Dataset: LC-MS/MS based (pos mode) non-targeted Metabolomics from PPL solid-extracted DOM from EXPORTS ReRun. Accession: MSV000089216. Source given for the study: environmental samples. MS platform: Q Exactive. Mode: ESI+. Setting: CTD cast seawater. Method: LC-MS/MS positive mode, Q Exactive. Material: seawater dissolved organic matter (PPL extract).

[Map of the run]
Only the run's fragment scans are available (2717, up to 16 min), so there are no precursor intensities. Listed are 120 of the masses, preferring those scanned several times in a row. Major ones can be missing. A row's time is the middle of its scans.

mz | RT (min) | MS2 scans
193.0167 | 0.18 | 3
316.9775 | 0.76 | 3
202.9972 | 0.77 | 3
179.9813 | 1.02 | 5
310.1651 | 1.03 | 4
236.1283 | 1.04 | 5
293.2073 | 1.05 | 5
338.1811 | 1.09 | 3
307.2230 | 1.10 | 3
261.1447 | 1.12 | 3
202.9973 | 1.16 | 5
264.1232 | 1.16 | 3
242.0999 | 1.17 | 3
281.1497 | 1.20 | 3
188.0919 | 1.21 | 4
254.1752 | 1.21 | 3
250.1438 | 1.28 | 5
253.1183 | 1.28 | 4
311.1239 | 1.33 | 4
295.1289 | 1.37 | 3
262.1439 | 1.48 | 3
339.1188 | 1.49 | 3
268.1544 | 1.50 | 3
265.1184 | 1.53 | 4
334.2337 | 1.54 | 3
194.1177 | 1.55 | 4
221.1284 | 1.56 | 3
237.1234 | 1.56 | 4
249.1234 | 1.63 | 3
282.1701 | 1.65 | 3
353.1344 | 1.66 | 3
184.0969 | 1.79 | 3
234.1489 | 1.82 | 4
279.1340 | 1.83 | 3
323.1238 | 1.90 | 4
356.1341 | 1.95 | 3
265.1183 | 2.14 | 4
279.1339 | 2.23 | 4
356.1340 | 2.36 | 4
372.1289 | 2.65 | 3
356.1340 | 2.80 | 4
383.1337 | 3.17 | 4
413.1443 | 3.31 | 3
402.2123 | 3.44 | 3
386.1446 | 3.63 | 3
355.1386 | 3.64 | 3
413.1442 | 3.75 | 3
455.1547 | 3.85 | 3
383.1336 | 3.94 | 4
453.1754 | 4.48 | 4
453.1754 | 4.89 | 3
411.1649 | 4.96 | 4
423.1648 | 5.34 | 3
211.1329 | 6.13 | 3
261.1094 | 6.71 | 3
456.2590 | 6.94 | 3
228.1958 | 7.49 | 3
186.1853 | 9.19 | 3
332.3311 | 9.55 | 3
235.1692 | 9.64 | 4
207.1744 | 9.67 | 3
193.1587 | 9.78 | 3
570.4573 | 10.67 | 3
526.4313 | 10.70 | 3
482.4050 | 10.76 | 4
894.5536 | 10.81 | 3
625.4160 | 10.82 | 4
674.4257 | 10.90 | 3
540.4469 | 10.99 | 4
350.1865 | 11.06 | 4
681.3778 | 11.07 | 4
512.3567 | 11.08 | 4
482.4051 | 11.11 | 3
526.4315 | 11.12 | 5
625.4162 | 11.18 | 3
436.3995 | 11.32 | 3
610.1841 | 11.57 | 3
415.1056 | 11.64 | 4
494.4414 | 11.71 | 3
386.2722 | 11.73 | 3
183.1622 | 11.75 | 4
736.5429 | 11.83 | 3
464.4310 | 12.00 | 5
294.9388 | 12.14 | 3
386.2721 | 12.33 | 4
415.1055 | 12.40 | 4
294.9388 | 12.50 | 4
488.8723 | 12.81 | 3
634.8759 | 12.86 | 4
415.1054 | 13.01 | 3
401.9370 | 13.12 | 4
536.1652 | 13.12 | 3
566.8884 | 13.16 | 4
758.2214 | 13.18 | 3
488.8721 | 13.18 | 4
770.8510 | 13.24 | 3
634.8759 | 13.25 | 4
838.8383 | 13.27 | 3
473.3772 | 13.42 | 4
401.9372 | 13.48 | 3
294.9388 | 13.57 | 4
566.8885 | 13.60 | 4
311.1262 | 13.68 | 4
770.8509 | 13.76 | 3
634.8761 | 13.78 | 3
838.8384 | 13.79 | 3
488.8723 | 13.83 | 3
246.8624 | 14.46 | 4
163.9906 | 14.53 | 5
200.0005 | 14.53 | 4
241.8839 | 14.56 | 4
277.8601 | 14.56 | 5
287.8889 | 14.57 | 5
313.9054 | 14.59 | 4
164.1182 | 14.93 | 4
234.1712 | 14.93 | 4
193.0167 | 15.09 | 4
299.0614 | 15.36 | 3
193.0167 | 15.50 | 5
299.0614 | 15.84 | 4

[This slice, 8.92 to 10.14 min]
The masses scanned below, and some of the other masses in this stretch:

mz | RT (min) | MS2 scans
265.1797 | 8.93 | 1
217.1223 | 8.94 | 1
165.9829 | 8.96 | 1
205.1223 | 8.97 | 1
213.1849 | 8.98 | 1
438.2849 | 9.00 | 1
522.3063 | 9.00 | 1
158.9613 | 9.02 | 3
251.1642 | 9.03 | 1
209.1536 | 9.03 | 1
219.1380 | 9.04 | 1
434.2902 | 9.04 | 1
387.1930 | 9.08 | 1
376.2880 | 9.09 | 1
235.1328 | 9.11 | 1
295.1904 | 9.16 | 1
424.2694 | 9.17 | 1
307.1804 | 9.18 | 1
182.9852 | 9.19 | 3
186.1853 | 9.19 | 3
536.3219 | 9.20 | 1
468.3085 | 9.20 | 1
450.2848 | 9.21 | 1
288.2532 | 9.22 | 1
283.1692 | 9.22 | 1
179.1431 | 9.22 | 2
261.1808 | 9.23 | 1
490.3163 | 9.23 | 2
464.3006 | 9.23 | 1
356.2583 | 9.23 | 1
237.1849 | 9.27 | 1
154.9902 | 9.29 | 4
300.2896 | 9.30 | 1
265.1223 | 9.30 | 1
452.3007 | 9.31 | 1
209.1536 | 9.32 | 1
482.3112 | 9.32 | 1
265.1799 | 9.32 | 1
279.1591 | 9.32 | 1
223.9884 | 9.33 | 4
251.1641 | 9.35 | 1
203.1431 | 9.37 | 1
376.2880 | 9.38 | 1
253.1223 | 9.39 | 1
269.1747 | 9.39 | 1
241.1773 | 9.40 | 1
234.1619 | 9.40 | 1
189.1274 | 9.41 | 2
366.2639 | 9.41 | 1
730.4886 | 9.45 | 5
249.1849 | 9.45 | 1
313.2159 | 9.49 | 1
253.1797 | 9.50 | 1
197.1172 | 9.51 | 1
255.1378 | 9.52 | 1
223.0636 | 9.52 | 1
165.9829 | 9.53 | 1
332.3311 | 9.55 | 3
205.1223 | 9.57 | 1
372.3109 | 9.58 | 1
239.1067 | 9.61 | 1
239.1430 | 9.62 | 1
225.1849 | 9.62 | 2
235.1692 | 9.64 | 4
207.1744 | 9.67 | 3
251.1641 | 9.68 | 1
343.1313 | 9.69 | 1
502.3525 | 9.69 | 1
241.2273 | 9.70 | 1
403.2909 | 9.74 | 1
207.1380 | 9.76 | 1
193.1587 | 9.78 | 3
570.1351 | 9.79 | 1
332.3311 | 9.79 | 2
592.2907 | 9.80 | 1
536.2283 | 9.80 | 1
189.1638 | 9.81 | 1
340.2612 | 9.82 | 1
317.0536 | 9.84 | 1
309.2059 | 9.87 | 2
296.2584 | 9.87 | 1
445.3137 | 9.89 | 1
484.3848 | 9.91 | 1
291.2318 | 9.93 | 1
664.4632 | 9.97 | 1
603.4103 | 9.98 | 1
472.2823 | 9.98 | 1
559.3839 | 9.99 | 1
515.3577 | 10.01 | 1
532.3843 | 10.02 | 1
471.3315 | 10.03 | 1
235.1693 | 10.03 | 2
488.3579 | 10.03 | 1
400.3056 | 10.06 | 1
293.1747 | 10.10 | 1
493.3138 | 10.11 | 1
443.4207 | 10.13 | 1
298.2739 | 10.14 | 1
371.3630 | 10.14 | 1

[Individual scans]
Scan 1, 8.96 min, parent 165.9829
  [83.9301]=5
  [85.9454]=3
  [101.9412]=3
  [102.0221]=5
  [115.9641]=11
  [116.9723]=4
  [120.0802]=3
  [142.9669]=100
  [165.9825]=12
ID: Reads as inorganic or metal-containing ion. (p = 0.80)

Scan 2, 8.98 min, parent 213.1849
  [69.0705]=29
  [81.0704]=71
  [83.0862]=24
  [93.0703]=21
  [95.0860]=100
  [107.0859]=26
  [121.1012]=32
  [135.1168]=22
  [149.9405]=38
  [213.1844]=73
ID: Peaks explained: 95.0860 C7H11+, 81.0704 C6H9+, 69.0705 C5H9+. C13H25O2+; most likely C13H24O2 as [M+H]+. No structure assigned. (p = 0.84)

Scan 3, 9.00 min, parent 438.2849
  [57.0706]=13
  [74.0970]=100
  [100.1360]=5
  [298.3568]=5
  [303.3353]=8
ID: Tentative composition C24H40NO6+. Another ion of the same compound would help confirm this. (p = 0.59)

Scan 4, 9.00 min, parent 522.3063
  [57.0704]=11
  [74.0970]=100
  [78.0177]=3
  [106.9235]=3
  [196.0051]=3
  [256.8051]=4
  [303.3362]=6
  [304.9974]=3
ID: Fragment formulas: 74.0970 C4H12N+, 57.0704 C4H9+. Tentative composition C28H44NO8+. (p = 0.56)

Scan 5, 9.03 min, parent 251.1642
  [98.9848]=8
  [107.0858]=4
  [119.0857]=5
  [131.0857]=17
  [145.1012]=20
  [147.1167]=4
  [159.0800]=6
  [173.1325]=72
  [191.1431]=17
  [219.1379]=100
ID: C15H23O3+; most likely C15H22O3 as [M+H]+. No structure assigned. (p = 0.94).
Candidates for C15H22O3 [M+H]+, with the chance of each: C=C1C2CCC(C)(C)C1CCC(=O)C2C(=O)OC: 6% | 3-(2-adamantyl)-2-(methoxymethyl)prop-2-enoic acid, COCC(=CC1C2CC3CC(C2)CC1C3)C(=O)O: 4% | other: 90%

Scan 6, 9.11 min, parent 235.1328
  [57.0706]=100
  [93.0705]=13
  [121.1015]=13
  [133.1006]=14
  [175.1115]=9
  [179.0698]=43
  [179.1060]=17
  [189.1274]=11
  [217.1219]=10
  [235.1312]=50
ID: C14H19O3+; most likely C14H18O3 as [M+H]+. No structure assigned. (p = 0.84)

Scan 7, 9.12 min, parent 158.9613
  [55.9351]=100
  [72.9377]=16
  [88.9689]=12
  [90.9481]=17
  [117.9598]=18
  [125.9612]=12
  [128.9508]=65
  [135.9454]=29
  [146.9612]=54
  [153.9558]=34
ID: Reads as salt cluster ion. (p = 0.80)

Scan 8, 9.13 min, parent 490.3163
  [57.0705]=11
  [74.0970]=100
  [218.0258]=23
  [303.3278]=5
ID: Peaks explained: 74.0970 C4H12N+, 57.0705 C4H9+. Tentative composition C28H44NO6+. (p = 0.57) Class: Prenol lipids.

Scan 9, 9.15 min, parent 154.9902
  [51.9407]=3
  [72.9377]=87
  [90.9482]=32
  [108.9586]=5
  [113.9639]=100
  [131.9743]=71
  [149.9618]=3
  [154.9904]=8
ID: Reads as inorganic or metal-containing ion. (p = 0.80)

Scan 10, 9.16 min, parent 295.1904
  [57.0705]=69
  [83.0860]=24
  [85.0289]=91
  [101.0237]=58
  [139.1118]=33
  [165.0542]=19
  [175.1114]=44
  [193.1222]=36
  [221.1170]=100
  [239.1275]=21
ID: C17H27O4+; most likely C17H26O4 as [M+H]+. No structure assigned. (p = 0.87)

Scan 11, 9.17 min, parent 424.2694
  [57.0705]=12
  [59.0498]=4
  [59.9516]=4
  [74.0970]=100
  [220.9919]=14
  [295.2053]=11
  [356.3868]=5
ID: Candidate ion formulas, none certain: C23H38NO6+, score 0.54. Fragments with one fitting formula: 74.0970 C4H12N+, 57.0705 C4H9+.

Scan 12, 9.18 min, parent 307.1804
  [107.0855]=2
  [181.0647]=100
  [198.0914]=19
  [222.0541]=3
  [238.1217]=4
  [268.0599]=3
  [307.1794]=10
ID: The ion is C20H23N2O+. (p = 0.98)

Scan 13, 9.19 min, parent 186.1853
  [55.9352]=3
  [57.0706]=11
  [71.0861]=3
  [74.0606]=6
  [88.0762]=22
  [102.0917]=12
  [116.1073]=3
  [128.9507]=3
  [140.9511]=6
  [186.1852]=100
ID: [M+H]+ of C11H23NO; probably undecanamide, CCCCCCCCCCC(N)=O or a near isomer. (p = 0.71) Class: Fatty Acyls.

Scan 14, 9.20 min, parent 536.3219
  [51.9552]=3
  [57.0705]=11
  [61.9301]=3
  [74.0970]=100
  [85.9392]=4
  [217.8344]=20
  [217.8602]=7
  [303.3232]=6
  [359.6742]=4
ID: Candidate ion formulas, none certain: C29H46NO8+, score 0.28. Fragments with one fitting formula: 74.0970 C4H12N+, 57.0705 C4H9+.

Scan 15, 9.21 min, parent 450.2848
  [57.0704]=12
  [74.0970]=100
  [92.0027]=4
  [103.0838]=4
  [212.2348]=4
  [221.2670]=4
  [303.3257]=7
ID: Tentative composition C25H40NO6+. A better scan would help confirm this. (p = 0.70)

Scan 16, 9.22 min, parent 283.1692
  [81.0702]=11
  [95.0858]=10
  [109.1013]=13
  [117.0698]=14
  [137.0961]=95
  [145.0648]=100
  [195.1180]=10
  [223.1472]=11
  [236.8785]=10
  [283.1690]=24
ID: Fragments: 145.0648 C10H9O+, 137.0961 C9H13O+. C19H23O2+; most likely C19H22O2 as [M+H]+. No structure assigned. (p = 0.86)

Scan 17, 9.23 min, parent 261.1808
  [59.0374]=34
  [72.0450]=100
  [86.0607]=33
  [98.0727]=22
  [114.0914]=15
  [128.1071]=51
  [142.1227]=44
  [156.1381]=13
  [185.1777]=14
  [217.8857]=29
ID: C12H25N2O4+; most likely C12H24N2O4 as [M+H]+. No structure assigned. (p = 0.87)

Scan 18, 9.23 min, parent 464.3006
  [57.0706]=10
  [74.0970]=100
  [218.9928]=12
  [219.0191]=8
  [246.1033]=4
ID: Assigned product ions: 74.0970 C4H12N+, 57.0706 C4H9+. Tentative composition C26H42NO6+. (p = 0.57)

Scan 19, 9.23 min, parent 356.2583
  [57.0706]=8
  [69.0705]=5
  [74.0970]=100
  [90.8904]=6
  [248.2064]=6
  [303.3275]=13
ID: Assigned ions: 74.0970 C4H12N+, 69.0705 C5H9+, 57.0706 C4H9+. Tentative composition C23H34NO2+. (p = 0.71)

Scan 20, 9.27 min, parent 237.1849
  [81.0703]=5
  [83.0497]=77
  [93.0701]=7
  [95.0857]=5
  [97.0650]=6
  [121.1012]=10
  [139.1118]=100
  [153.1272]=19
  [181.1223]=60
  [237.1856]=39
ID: C15H25O2+; most likely C15H24O2 as [M+H]+. No structure assigned. (p = 0.95) Class: Prenol lipids.

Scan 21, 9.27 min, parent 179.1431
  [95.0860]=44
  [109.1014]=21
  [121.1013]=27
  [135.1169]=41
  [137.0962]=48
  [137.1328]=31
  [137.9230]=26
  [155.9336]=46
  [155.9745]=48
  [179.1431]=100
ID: Assigned product ions: 137.1328 C10H17+, 137.0962 C9H13O+, 135.1169 C10H15+, 121.1013 C9H13+, 109.1014 C8H13+, 95.0860 C7H11+. C12H19O+; most likely C12H18O as [M+H]+. No structure assigned. (p = 0.73)

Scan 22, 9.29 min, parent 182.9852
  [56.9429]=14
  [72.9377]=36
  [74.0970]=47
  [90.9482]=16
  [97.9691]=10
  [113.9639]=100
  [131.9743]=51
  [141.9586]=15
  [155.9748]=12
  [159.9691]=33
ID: Reads as inorganic or metal-containing ion. (p = 0.80)

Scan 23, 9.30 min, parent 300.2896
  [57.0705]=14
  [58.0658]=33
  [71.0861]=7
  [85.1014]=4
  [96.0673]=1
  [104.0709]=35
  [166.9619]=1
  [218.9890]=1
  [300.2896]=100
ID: The ion is C18H38NO2+. (p = 1.00).
Candidates, with the chance of each: laurcetium, CCCCCCCCCCCC[N+](C)(C)CC(=O)OCC as [M]+: 6% | carboxymethyl-dimethyl-tetradecylazanium, CCCCCCCCCCCCCC[N+](C)(C)CC(=O)O as [M+H]+: 4% | other: 90%

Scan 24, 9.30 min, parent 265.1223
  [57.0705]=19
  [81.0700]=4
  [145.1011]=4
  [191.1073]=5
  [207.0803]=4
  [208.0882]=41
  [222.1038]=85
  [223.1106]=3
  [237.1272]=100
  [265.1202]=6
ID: Peaks explained: 237.1272 C17H17O+, 57.0705 C4H9+. The ion is C18H17O2+. (p = 0.99)

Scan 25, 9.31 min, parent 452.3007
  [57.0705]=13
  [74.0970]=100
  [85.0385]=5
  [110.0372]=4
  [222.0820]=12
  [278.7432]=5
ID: Tentative composition C25H42NO6+. Another ion of the same compound would help confirm this. (p = 0.60)

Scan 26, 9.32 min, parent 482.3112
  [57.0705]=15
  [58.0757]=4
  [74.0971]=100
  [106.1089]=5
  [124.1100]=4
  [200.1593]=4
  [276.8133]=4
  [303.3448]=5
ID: The ion is C26H44NO7+. Another ion of the same compound would help confirm this. (p = 0.91)

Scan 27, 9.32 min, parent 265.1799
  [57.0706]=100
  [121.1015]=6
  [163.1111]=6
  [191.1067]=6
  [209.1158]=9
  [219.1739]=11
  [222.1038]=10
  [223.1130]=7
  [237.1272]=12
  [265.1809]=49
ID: C16H25O3+; most likely C16H24O3 as [M+H]+. No structure assigned. (p = 0.89).
Candidates for C16H24O3 [M+H]+, with the chance of each: 2-(3,5-ditert-butyl-4-hydroxyphenyl)acetic acid, CC(C)(C)c1cc(CC(=O)O)cc(C(C)(C)C)c1O: 13% | 1-(3,5-ditert-butyl-4-hydroxyphenyl)-2-hydroxyethanone, CC(C)(C)c1cc(C(=O)CO)cc(C(C)(C)C)c1O (in silico): 3% | other: 84%

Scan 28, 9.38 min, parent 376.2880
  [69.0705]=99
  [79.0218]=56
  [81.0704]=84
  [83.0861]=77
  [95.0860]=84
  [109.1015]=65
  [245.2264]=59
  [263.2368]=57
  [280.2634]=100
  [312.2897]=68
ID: Fragments with one fitting formula: 109.1015 C8H13+, 95.0860 C7H11+, 83.0861 C6H11+, 81.0704 C6H9+, 69.0705 C5H9+.

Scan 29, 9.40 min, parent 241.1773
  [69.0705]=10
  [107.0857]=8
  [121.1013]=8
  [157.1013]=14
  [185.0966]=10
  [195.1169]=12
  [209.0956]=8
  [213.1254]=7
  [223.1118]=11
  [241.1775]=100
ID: Tentative composition C12H26NaO3+.

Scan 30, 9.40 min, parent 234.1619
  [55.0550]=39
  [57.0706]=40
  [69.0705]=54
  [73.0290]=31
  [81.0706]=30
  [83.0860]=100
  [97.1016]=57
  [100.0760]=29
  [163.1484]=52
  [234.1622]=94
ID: Tentative composition C12H25ClNO+. (p = 0.54).
Candidates for C12H24ClNO [M+H]+, with the chance of each: 12-chlorododecanamide, NC(=O)CCCCCCCCCCCCl: 37% | other: 63%

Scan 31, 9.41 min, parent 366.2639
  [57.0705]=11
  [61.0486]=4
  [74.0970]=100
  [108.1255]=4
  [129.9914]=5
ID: Assigned ions: 74.0970 C4H12N+, 57.0705 C4H9+. C21H36NO4+; most likely C21H35NO4 as [M+H]+. No structure assigned. (p = 0.72).
Candidates, with the chance of each: CCCN(C)C(=O)CCc1cc(OCC(C)C)c(O)c(OCC(C)C)c1 as [M+H]+: 7% | CC(C)(C)OC(=O)C(O)c1c(C=O)cc(C(C)(C)C)cc1C(C)(C)C as [M+NH4]+: 3% | other: 90%

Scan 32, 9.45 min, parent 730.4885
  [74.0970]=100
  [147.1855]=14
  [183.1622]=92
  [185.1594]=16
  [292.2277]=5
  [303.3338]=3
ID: Candidate ion formulas, none certain: C42H68NO9+, score 0.58. If right, neutral C42H67NO9, [M+H]+. Fragments with one fitting formula: 74.0970 C4H12N+.

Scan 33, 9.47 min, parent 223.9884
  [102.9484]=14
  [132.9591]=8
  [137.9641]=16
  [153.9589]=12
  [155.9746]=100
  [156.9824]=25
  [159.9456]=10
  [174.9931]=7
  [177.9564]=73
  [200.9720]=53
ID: Reads as inorganic or metal-containing ion. (p = 0.80)

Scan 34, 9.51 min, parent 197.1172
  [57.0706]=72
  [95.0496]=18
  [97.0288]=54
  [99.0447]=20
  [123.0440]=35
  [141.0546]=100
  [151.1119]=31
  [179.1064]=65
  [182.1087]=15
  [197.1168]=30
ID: Fragments: 179.1064 C11H15O2+, 141.0546 C7H9O3+, 57.0706 C4H9+. C11H17O3+; most likely C11H16O3 as [M+H]+. No structure assigned. (p = 0.80)

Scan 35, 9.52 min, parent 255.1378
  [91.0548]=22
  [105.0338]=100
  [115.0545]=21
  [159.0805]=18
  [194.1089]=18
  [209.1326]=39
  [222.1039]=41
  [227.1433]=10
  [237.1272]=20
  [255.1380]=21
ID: C17H19O2+; most likely C17H18O2 as [M+H]+. No structure assigned. (p = 0.87)

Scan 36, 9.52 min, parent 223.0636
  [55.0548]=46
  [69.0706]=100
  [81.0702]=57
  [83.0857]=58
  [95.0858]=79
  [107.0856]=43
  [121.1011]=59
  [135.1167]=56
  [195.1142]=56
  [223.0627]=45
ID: Fragments with one fitting formula: 95.0858 C7H11+, 83.0857 C6H11+, 81.0702 C6H9+, 69.0706 C5H9+, 55.0548 C4H7+.

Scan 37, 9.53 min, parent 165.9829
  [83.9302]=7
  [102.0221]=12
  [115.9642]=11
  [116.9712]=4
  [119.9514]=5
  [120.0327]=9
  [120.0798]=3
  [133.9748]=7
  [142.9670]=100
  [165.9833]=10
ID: Reads as inorganic or metal-containing ion. (p = 0.80)

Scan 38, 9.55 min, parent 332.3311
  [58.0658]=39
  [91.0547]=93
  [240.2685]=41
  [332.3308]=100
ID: Assigned ions: 240.2685 C16H34N+, 91.0547 C7H7+, 58.0658 C3H8N+. [M]+ of C23H42N; probably Benzyl-dimethyl-tetradecylammonium, CCCCCCCCCCCCCC[N+](C)(C)Cc1ccccc1 or a near isomer. (p = 0.81) Class: Benzene and substituted derivatives.

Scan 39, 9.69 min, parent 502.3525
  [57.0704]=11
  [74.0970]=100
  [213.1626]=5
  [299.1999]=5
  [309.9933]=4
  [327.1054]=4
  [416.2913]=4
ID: Fragments: 74.0970 C4H12N+, 57.0704 C4H9+. Tentative composition C30H48NO5+. (p = 0.57)

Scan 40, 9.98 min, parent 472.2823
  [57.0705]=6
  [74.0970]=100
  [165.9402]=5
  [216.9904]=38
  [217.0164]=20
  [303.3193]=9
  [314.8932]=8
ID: Candidate ion formulas, none certain: C24H43NO6P+, score 0.43. Fragments with one fitting formula: 74.0970 C4H12N+, 57.0705 C4H9+.

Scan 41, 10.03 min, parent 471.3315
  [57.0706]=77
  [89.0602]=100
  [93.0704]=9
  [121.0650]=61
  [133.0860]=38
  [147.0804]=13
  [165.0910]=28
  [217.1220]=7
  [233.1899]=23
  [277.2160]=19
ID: [M+H]+ of C26H46O7, probably CC(C)(C)CC(C)(C)c1ccc(OCCOCCOCCOCCOCCOCCO)cc1. (p = 0.77). Class: Benzene and substituted derivatives.
Candidates for C26H46O7 [M+H]+, with the chance of each: CC(C)(C)CC(C)(C)c1ccc(OCCOCCOCCOCCOCCOCCO)cc1: 77% | other: 23%

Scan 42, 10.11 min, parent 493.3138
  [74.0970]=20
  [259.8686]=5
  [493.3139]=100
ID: Elutes with scan 41, and together they fit one molecule, C26H46O7, as [M+H]+ there and [M+Na]+ here. That would make the ion C26H46NaO7+.

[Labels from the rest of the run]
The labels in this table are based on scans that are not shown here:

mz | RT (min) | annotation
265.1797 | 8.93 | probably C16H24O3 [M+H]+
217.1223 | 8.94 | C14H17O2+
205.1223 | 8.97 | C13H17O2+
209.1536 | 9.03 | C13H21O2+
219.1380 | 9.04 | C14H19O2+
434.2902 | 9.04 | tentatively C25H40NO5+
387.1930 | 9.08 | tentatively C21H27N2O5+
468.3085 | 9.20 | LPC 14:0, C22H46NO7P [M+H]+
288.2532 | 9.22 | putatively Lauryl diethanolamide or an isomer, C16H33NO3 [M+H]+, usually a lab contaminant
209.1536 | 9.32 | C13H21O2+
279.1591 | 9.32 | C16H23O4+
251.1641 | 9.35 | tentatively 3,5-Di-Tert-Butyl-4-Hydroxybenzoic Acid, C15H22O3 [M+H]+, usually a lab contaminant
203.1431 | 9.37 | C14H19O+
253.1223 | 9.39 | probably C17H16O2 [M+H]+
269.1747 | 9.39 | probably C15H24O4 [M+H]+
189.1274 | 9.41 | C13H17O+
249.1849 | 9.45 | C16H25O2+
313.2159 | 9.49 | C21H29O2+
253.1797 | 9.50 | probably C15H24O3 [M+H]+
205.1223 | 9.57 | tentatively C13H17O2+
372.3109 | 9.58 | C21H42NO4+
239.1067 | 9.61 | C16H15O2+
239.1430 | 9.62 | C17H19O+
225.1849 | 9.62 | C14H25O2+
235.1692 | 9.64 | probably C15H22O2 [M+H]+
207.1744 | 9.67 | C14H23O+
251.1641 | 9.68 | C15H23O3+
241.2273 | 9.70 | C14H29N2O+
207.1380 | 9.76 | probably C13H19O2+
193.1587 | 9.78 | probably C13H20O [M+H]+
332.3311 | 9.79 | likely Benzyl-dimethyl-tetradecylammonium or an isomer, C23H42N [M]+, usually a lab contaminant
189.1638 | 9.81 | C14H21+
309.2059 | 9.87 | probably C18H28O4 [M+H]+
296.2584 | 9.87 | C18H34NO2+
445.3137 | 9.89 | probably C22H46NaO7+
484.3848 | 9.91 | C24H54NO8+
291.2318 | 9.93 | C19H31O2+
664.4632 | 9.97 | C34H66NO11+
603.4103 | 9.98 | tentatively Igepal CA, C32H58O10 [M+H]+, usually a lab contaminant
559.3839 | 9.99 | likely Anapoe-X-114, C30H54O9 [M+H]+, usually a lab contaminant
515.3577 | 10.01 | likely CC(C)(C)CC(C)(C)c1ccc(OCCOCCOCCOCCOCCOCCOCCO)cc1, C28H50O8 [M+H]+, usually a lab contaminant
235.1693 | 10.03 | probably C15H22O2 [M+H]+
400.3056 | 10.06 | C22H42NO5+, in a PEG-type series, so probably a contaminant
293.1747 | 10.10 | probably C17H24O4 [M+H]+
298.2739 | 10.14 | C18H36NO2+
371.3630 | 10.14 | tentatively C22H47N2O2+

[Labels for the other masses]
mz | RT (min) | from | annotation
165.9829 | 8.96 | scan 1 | probably an inorganic or metal-containing ion
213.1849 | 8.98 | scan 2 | probably C13H24O2 [M+H]+
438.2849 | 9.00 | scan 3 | tentatively C24H40NO6+
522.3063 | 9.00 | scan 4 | tentatively C28H44NO8+
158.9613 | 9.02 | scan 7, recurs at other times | probably a salt cluster ion (perhaps background, or a peak's tail)
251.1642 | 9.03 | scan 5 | probably C15H22O3 [M+H]+
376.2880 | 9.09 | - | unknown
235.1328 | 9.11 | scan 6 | probably C14H18O3 [M+H]+
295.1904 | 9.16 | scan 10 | probably C17H26O4 [M+H]+
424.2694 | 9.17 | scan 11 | unknown
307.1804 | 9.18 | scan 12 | C20H23N2O+
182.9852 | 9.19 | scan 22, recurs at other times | probably an inorganic or metal-containing ion (perhaps background, or a peak's tail)
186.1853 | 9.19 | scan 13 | likely undecanamide or an isomer, C11H23NO [M+H]+
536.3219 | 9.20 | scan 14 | unknown
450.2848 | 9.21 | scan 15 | tentatively C25H40NO6+
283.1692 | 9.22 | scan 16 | probably C19H22O2 [M+H]+
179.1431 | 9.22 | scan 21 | probably C12H18O [M+H]+
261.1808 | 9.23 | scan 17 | probably C12H24N2O4 [M+H]+
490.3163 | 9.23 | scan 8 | tentatively C28H44NO6+
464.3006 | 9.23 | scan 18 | tentatively C26H42NO6+
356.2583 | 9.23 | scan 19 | tentatively C23H34NO2+
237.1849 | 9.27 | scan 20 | probably C15H24O2 [M+H]+
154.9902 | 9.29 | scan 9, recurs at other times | probably an inorganic or metal-containing ion (perhaps background, or a peak's tail)
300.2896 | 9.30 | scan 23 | C18H38NO2+
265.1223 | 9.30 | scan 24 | C18H17O2+
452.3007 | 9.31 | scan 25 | tentatively C25H42NO6+
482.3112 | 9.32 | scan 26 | probably C26H44NO7+
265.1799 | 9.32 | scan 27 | probably C16H24O3 [M+H]+
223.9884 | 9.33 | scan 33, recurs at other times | probably an inorganic or metal-containing ion (perhaps background, or a peak's tail)
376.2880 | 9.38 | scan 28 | unknown
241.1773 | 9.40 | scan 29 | tentatively C12H26NaO3+
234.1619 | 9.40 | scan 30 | tentatively C12H25ClNO+
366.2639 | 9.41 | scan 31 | probably C21H35NO4 [M+H]+
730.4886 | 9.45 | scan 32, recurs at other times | unknown (perhaps background, or a peak's tail)
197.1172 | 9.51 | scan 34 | probably C11H16O3 [M+H]+
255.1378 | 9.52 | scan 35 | probably C17H18O2 [M+H]+
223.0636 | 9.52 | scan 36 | unknown
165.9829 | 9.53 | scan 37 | probably an inorganic or metal-containing ion
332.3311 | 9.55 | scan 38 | likely Benzyl-dimethyl-tetradecylammonium or an isomer, C23H42N [M]+, usually a lab contaminant
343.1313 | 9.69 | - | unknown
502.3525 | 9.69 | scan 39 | tentatively C30H48NO5+
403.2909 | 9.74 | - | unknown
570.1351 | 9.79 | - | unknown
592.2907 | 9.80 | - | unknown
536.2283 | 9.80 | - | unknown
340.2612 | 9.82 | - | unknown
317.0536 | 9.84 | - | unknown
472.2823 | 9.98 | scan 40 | unknown
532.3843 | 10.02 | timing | probably [M+NH4]+ of the molecule that gives 515.3577 (C28H50O8), usually a lab contaminant
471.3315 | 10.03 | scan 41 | likely CC(C)(C)CC(C)(C)c1ccc(OCCOCCOCCOCCOCCOCCO)cc1, C26H46O7 [M+H]+, usually a lab contaminant
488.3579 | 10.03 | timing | probably [M+NH4]+ of the molecule that gives 471.3315 (C26H46O7), usually a lab contaminant
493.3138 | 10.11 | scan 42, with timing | probably [M+Na]+ of the molecule that gives 471.3315 (C26H46O7), usually a lab contaminant
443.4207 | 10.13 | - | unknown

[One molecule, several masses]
- At 10.01 min, 2 masses probably come from one molecule, likely CC(C)(C)CC(C)(C)c1ccc(OCCOCCOCCOCCOCCOCCOCCO)cc1 (C28H50O8), usually a lab contaminant: 515.3577 [M+H]+ and 532.3843 [M+NH4]+.
- At 10.03 min, 3 masses probably come from one molecule, likely CC(C)(C)CC(C)(C)c1ccc(OCCOCCOCCOCCOCCOCCO)cc1 (C26H46O7), usually a lab contaminant: 471.3315 [M+H]+, 493.3138 [M+Na]+ and 488.3579 [M+NH4]+.